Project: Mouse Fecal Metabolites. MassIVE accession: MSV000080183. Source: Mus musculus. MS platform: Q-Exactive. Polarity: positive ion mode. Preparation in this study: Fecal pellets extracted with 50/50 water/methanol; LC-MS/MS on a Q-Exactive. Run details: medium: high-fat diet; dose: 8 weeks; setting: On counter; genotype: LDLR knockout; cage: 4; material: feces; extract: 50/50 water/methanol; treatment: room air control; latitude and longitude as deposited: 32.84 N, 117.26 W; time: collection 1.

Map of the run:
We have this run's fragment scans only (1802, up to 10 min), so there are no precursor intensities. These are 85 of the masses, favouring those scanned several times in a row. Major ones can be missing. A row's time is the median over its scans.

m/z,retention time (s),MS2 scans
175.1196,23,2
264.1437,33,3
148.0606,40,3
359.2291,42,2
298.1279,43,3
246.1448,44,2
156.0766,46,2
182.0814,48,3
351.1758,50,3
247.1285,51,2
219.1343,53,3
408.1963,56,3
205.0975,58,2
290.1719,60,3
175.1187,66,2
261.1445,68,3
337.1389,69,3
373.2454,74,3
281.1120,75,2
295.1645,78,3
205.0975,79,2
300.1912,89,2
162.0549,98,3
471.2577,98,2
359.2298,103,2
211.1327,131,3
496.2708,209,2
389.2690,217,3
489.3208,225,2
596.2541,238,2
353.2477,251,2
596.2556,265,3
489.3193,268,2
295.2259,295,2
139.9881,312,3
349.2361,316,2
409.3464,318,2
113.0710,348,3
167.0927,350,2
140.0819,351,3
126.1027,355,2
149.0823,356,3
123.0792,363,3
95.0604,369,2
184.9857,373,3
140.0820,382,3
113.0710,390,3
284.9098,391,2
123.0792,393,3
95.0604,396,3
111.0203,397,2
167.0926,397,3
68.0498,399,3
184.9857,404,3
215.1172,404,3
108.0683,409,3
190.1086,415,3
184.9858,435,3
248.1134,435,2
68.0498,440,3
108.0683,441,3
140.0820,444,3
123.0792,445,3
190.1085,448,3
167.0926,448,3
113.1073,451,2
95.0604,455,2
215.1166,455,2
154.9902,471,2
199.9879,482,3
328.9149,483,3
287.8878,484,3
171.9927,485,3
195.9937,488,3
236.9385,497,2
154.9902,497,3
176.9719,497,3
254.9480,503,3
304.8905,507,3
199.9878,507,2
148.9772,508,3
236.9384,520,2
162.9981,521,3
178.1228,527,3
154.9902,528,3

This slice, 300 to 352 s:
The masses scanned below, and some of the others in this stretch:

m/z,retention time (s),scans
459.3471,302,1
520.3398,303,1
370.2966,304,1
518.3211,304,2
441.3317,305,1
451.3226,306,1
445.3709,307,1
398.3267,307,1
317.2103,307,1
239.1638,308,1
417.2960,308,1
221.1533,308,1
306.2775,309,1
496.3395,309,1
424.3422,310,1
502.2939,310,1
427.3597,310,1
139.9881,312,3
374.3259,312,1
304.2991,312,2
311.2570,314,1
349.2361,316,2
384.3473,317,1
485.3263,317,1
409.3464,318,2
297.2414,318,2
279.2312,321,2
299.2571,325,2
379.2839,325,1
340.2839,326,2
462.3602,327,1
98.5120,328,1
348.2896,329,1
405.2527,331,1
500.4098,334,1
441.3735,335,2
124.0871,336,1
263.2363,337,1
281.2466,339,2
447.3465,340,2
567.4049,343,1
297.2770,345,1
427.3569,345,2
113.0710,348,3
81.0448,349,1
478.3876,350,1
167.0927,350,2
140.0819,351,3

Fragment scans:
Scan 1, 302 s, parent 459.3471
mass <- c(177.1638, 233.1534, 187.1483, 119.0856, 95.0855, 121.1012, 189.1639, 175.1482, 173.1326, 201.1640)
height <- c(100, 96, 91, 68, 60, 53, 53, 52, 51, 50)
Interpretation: Ion C29H47O4+, likely [M+H]+ of C29H46O4; structure open. Estimated probability 0.98. Likely class: Prenol lipids.
Peak formulas, by exact mass: 233.1534: C15H21O2+ | 201.1640: C15H21+ | 189.1639: C14H21+ | 187.1483: C14H19+ | 177.1638: C13H21+ | 175.1482: C13H19+ | 173.1326: C13H17+ | 121.1012: C9H13+ | 119.0856: C9H11+ | 95.0855: C7H11+

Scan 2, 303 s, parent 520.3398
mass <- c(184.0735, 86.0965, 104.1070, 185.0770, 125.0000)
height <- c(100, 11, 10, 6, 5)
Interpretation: Level 3: LPC 18:2 | C26H50NO7P | [M+H]+.
Peak formulas, by exact mass: 184.0735: C5H15NO4P+ | 125.0000: C2H6O4P+ | 104.1070: C5H14NO+ | 86.0965: C5H12N+

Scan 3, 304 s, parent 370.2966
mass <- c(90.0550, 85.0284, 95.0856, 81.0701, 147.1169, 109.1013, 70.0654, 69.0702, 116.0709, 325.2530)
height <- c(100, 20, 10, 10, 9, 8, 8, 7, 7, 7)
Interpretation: The ion is C21H40NO4+. Estimated probability 1.00. Likely class: Carboxylic acids and derivatives.
Peak formulas, by exact mass: 147.1169: C11H15+ | 116.0709: C5H10NO2+ | 109.1013: C8H13+ | 95.0856: C7H11+ | 90.0550: C3H8NO2+ | 85.0284: C4H5O2+ | 81.0701: C6H9+ | 70.0654: C4H8N+ | 69.0702: C5H9+

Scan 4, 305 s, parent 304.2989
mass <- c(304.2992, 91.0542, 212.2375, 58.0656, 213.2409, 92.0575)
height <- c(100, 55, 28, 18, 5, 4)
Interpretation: Benzododecinium, CCCCCCCCCCCC[N+](C)(C)Cc1ccccc1 or a close isomer (C21H38N, [M]+). Estimated probability 0.95. Likely class: Benzene and substituted derivatives.
Peak formulas, by exact mass: 304.2992: C21H38N+ precursor | 212.2375: C14H30N+ | 91.0542: C7H7+ | 58.0656: C3H8N+

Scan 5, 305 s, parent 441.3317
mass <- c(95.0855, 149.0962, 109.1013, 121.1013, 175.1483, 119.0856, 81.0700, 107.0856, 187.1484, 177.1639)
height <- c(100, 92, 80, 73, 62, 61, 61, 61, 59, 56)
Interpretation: The ion is C29H45O3+. Estimated probability 0.99.
Peak formulas, by exact mass: 187.1484: C14H19+ | 177.1639: C13H21+ | 175.1483: C13H19+ | 149.0962: C10H13O+ | 121.1013: C9H13+ | 119.0856: C9H11+ | 109.1013: C8H13+ | 107.0856: C8H11+ | 95.0855: C7H11+ | 81.0700: C6H9+

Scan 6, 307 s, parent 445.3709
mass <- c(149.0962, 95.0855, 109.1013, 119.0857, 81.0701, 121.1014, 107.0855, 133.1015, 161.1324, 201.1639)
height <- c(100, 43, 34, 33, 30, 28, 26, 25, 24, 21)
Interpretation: The ion is C29H49O3+. This ion alone may not settle the call. Estimated probability 0.95.
Peak formulas, by exact mass: 201.1639: C15H21+ | 161.1324: C12H17+ | 149.0962: C10H13O+ | 133.1015: C10H13+ | 121.1014: C9H13+ | 119.0857: C9H11+ | 109.1013: C8H13+ | 107.0855: C8H11+ | 95.0855: C7H11+ | 81.0701: C6H9+

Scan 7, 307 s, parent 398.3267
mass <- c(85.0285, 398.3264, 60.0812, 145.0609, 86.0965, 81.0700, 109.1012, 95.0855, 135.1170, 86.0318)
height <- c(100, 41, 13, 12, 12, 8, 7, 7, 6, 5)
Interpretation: Level 3: CAR 16:1 | C23H43NO4 | [M+H]+.
Peak formulas, by exact mass: 398.3264: C23H44NO4+ precursor | 135.1170: C10H15+ | 109.1012: C8H13+ | 95.0855: C7H11+ | 86.0965: C5H12N+ | 85.0285: C4H5O2+ | 81.0700: C6H9+ | 60.0812: C3H10N+

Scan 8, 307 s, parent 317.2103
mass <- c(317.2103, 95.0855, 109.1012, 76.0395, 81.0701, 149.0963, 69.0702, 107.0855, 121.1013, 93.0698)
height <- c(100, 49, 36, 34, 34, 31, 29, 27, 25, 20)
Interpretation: The ion is C20H29O3+. Estimated probability 0.99.
Chance of each structure for C20H28O3 [M+H]+: hydroxyretinoate, CC(C=CC1=C(C)C(O)CCC1(C)C)=CC=CC(C)=CC(=O)O 8% | 12-hydroxy-kaura-9(11),16-dien-18-oic acid, C=C1CC23CCC4C(C)(C(=O)O)CCCC4(C)C2=CC(O)C1C3 4% | something else 88%
Peak formulas, by exact mass: 317.2103: C20H29O3+ precursor | 149.0963: C10H13O+ | 121.1013: C9H13+ | 109.1012: C8H13+ | 107.0855: C8H11+ | 95.0855: C7H11+ | 93.0698: C7H9+ | 81.0701: C6H9+ | 69.0702: C5H9+

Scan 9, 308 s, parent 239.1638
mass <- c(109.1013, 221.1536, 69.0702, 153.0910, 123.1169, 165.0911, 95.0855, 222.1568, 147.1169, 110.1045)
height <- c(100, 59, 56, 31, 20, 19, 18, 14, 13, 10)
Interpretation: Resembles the [M+H]+ spectrum of 6-[(2Z)-pent-2-en-1-yl]oxan-2-one (CCC=CCC1CCCC(=O)O1, m/z 169.1223); the precursor differs by +C4H6O. 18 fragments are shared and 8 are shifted. Formula C14H22O3, [M+H]+. The link is tentative.
Peak formulas, by exact mass: 221.1536: C14H21O2+ | 165.0911: C10H13O2+ | 153.0910: C9H13O2+ | 123.1169: C9H15+ | 109.1013: C8H13+ | 95.0855: C7H11+ | 69.0702: C5H9+

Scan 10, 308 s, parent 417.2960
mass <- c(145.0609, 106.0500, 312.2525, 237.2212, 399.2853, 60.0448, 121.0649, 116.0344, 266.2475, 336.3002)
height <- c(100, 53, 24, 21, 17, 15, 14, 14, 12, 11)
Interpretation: Ion C21H41N2O6+, likely [M+H]+ of C21H40N2O6; structure open. Estimated probability 0.99. Likely class: Carboxylic acids and derivatives.
Chance of each structure for C21H40N2O6 [M+H]+: CCCCCCCCCCCCCC(O)CC(=O)NCC(=O)NC(CO)C(=O)O (in silico) 15% | CC(C)CCCCCCCCCCC(O)CC(=O)NCC(=O)NC(CO)C(=O)O (in silico) 6% | something else 79%
Peak formulas, by exact mass: 399.2853: C21H39N2O5+ | 312.2525: C18H34NO3+ | 266.2475: C17H32NO+ | 237.2212: C16H29O+ | 145.0609: C5H9N2O3+ | 121.0649: C8H9O+ | 116.0344: C4H6NO3+ | 106.0500: C3H8NO3+ | 60.0448: C2H6NO+

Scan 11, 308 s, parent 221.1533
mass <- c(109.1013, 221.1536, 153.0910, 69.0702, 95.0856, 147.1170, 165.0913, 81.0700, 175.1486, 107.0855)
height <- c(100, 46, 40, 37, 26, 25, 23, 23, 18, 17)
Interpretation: Elutes with scan 9, and together they fit one molecule, C14H22O3, as [M+H]+ there and [M+H-H2O]+ here. That would make the ion C14H21O2+.
Peak formulas, by exact mass: 221.1536: C14H21O2+ precursor | 175.1486: C13H19+ | 165.0913: C10H13O2+ | 153.0910: C9H13O2+ | 147.1170: C11H15+ | 109.1013: C8H13+ | 107.0855: C8H11+ | 95.0856: C7H11+ | 81.0700: C6H9+ | 69.0702: C5H9+

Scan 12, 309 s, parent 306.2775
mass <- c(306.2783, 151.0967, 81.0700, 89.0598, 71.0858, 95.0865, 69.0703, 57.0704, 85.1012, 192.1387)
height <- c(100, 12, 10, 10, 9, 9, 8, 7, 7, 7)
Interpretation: Best ion formula, uncertain: C20H36NO+. May be an in-source fragment. Estimated probability 0.69.
Peak formulas, by exact mass: 306.2783: C20H36NO+ precursor | 192.1387: C12H18NO+ | 95.0865: C7H11+ | 85.1012: C6H13+ | 81.0700: C6H9+ | 71.0858: C5H11+ | 69.0703: C5H9+ | 57.0704: C4H9+

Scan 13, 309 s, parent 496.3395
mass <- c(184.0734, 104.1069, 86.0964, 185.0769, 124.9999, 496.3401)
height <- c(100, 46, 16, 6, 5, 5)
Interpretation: Level 3: LPC 16:0 | C24H50NO7P | [M+H]+. Branching and the place of the chain on the backbone are not determined.
Peak formulas, by exact mass: 496.3401: C24H51NO7P+ precursor | 184.0734: C5H15NO4P+ | 124.9999: C2H6O4P+ | 104.1069: C5H14NO+ | 86.0964: C5H12N+

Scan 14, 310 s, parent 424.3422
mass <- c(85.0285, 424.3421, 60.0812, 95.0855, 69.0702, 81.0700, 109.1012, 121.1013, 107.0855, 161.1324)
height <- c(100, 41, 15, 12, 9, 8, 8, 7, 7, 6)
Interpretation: The ion is C25H46NO4+. Estimated probability 1.00. Likely class: Fatty Acyls.
Peak formulas, by exact mass: 424.3421: C25H46NO4+ precursor | 161.1324: C12H17+ | 121.1013: C9H13+ | 109.1012: C8H13+ | 107.0855: C8H11+ | 95.0855: C7H11+ | 85.0285: C4H5O2+ | 81.0700: C6H9+ | 69.0702: C5H9+ | 60.0812: C3H10N+

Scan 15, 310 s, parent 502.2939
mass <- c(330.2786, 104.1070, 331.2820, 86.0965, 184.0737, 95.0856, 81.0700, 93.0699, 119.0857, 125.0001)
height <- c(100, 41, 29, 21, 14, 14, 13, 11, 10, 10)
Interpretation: [M+H]+ of C25H44NO7P; a weak lead is GP-NAE 20:4, CCCCCC=CCC=CCC=CCC=CCCCC(=O)NCCOP(=O)(O)OCC(O)CO or something close to it. Estimated probability 0.50. Likely class: Glycerophospholipids.
Chance of each structure for C25H44NO7P [M+H]+: GP-NAE 20:4, CCCCCC=CCC=CCC=CCC=CCCCC(=O)NCCOP(=O)(O)OCC(O)CO 40% | CCCCCCCCCCCC=CC=CC=CC=CC(=O)C(CN)OP(=O)(O)OCC(O)CO 9% | something else 51%
Peak formulas, by exact mass: 330.2786: C22H36NO+ | 184.0737: C5H15NO4P+ | 125.0001: C2H6O4P+ | 119.0857: C9H11+ | 104.1070: C5H14NO+ | 95.0856: C7H11+ | 93.0699: C7H9+ | 86.0965: C5H12N+ | 81.0700: C6H9+

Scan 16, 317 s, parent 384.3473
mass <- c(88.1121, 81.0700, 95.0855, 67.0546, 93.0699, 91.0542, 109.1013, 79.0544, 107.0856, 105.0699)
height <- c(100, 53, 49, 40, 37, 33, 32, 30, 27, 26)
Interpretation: Ion C23H46NO3+, likely [M+H]+ of C23H45NO3; structure open. Estimated probability 0.90.
Peak formulas, by exact mass: 109.1013: C8H13+ | 107.0856: C8H11+ | 105.0699: C8H9+ | 95.0855: C7H11+ | 93.0699: C7H9+ | 91.0542: C7H7+ | 88.1121: C5H14N+ | 81.0700: C6H9+ | 79.0544: C6H7+ | 67.0546: C5H7+

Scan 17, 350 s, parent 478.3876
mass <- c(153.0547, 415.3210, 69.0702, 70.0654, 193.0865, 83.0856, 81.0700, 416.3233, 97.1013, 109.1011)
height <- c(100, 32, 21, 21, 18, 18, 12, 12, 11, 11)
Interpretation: Best ion formula, uncertain: C29H52NO4+. This ion alone may not settle the call. Estimated probability 0.84.
Peak formulas, by exact mass: 415.3210: C27H43O3+ | 193.0865: C11H13O3+ | 153.0547: C8H9O3+ | 109.1011: C8H13+ | 97.1013: C7H13+ | 83.0856: C6H11+ | 81.0700: C6H9+ | 69.0702: C5H9+

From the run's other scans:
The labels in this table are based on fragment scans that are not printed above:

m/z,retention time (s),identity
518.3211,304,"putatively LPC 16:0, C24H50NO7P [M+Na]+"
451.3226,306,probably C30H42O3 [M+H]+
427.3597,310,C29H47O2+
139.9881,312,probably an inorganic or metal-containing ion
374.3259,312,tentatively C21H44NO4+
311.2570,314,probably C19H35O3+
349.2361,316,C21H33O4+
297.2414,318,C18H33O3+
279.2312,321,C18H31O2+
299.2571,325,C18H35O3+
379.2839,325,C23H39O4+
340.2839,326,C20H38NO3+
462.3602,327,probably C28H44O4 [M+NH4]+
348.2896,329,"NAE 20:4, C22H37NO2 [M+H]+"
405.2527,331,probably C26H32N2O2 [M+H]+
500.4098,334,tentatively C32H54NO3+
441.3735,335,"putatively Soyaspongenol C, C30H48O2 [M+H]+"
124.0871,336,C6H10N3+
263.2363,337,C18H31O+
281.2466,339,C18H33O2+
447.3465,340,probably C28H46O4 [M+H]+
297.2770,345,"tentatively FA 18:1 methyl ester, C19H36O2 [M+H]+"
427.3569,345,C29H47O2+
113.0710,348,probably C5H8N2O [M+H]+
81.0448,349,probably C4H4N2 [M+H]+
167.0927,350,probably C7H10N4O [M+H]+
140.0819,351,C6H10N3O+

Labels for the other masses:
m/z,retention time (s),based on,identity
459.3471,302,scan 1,probably C29H46O4 [M+H]+
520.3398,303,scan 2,"LPC 18:2, C26H50NO7P [M+H]+"
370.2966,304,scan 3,C21H40NO4+
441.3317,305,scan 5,C29H45O3+
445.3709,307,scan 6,probably C29H49O3+
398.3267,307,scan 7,"CAR 16:1, C23H43NO4 [M+H]+"
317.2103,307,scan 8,C20H29O3+
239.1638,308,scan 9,probably C14H22O3 [M+H]+
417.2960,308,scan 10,probably C21H40N2O6 [M+H]+
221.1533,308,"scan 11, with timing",probably [M+H-H2O]+ of the molecule that gives 239.1638 (C14H22O3)
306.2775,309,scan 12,tentatively C20H36NO+
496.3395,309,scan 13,"LPC 16:0, C24H50NO7P [M+H]+"
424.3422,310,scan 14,C25H46NO4+
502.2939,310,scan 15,"tentatively GP-NAE 20:4 or an isomer, C25H44NO7P [M+H]+"
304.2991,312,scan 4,"Benzododecinium or an isomer, C21H38N [M]+, usually a lab contaminant"
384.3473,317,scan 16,probably C23H45NO3 [M+H]+
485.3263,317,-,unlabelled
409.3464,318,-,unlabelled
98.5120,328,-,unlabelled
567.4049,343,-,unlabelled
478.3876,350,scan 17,tentatively C29H52NO4+

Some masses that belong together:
- At 308 s, 2 masses probably come from one molecule, C14H22O3: 239.1638 [M+H]+ and 221.1533 [M+H-H2O]+.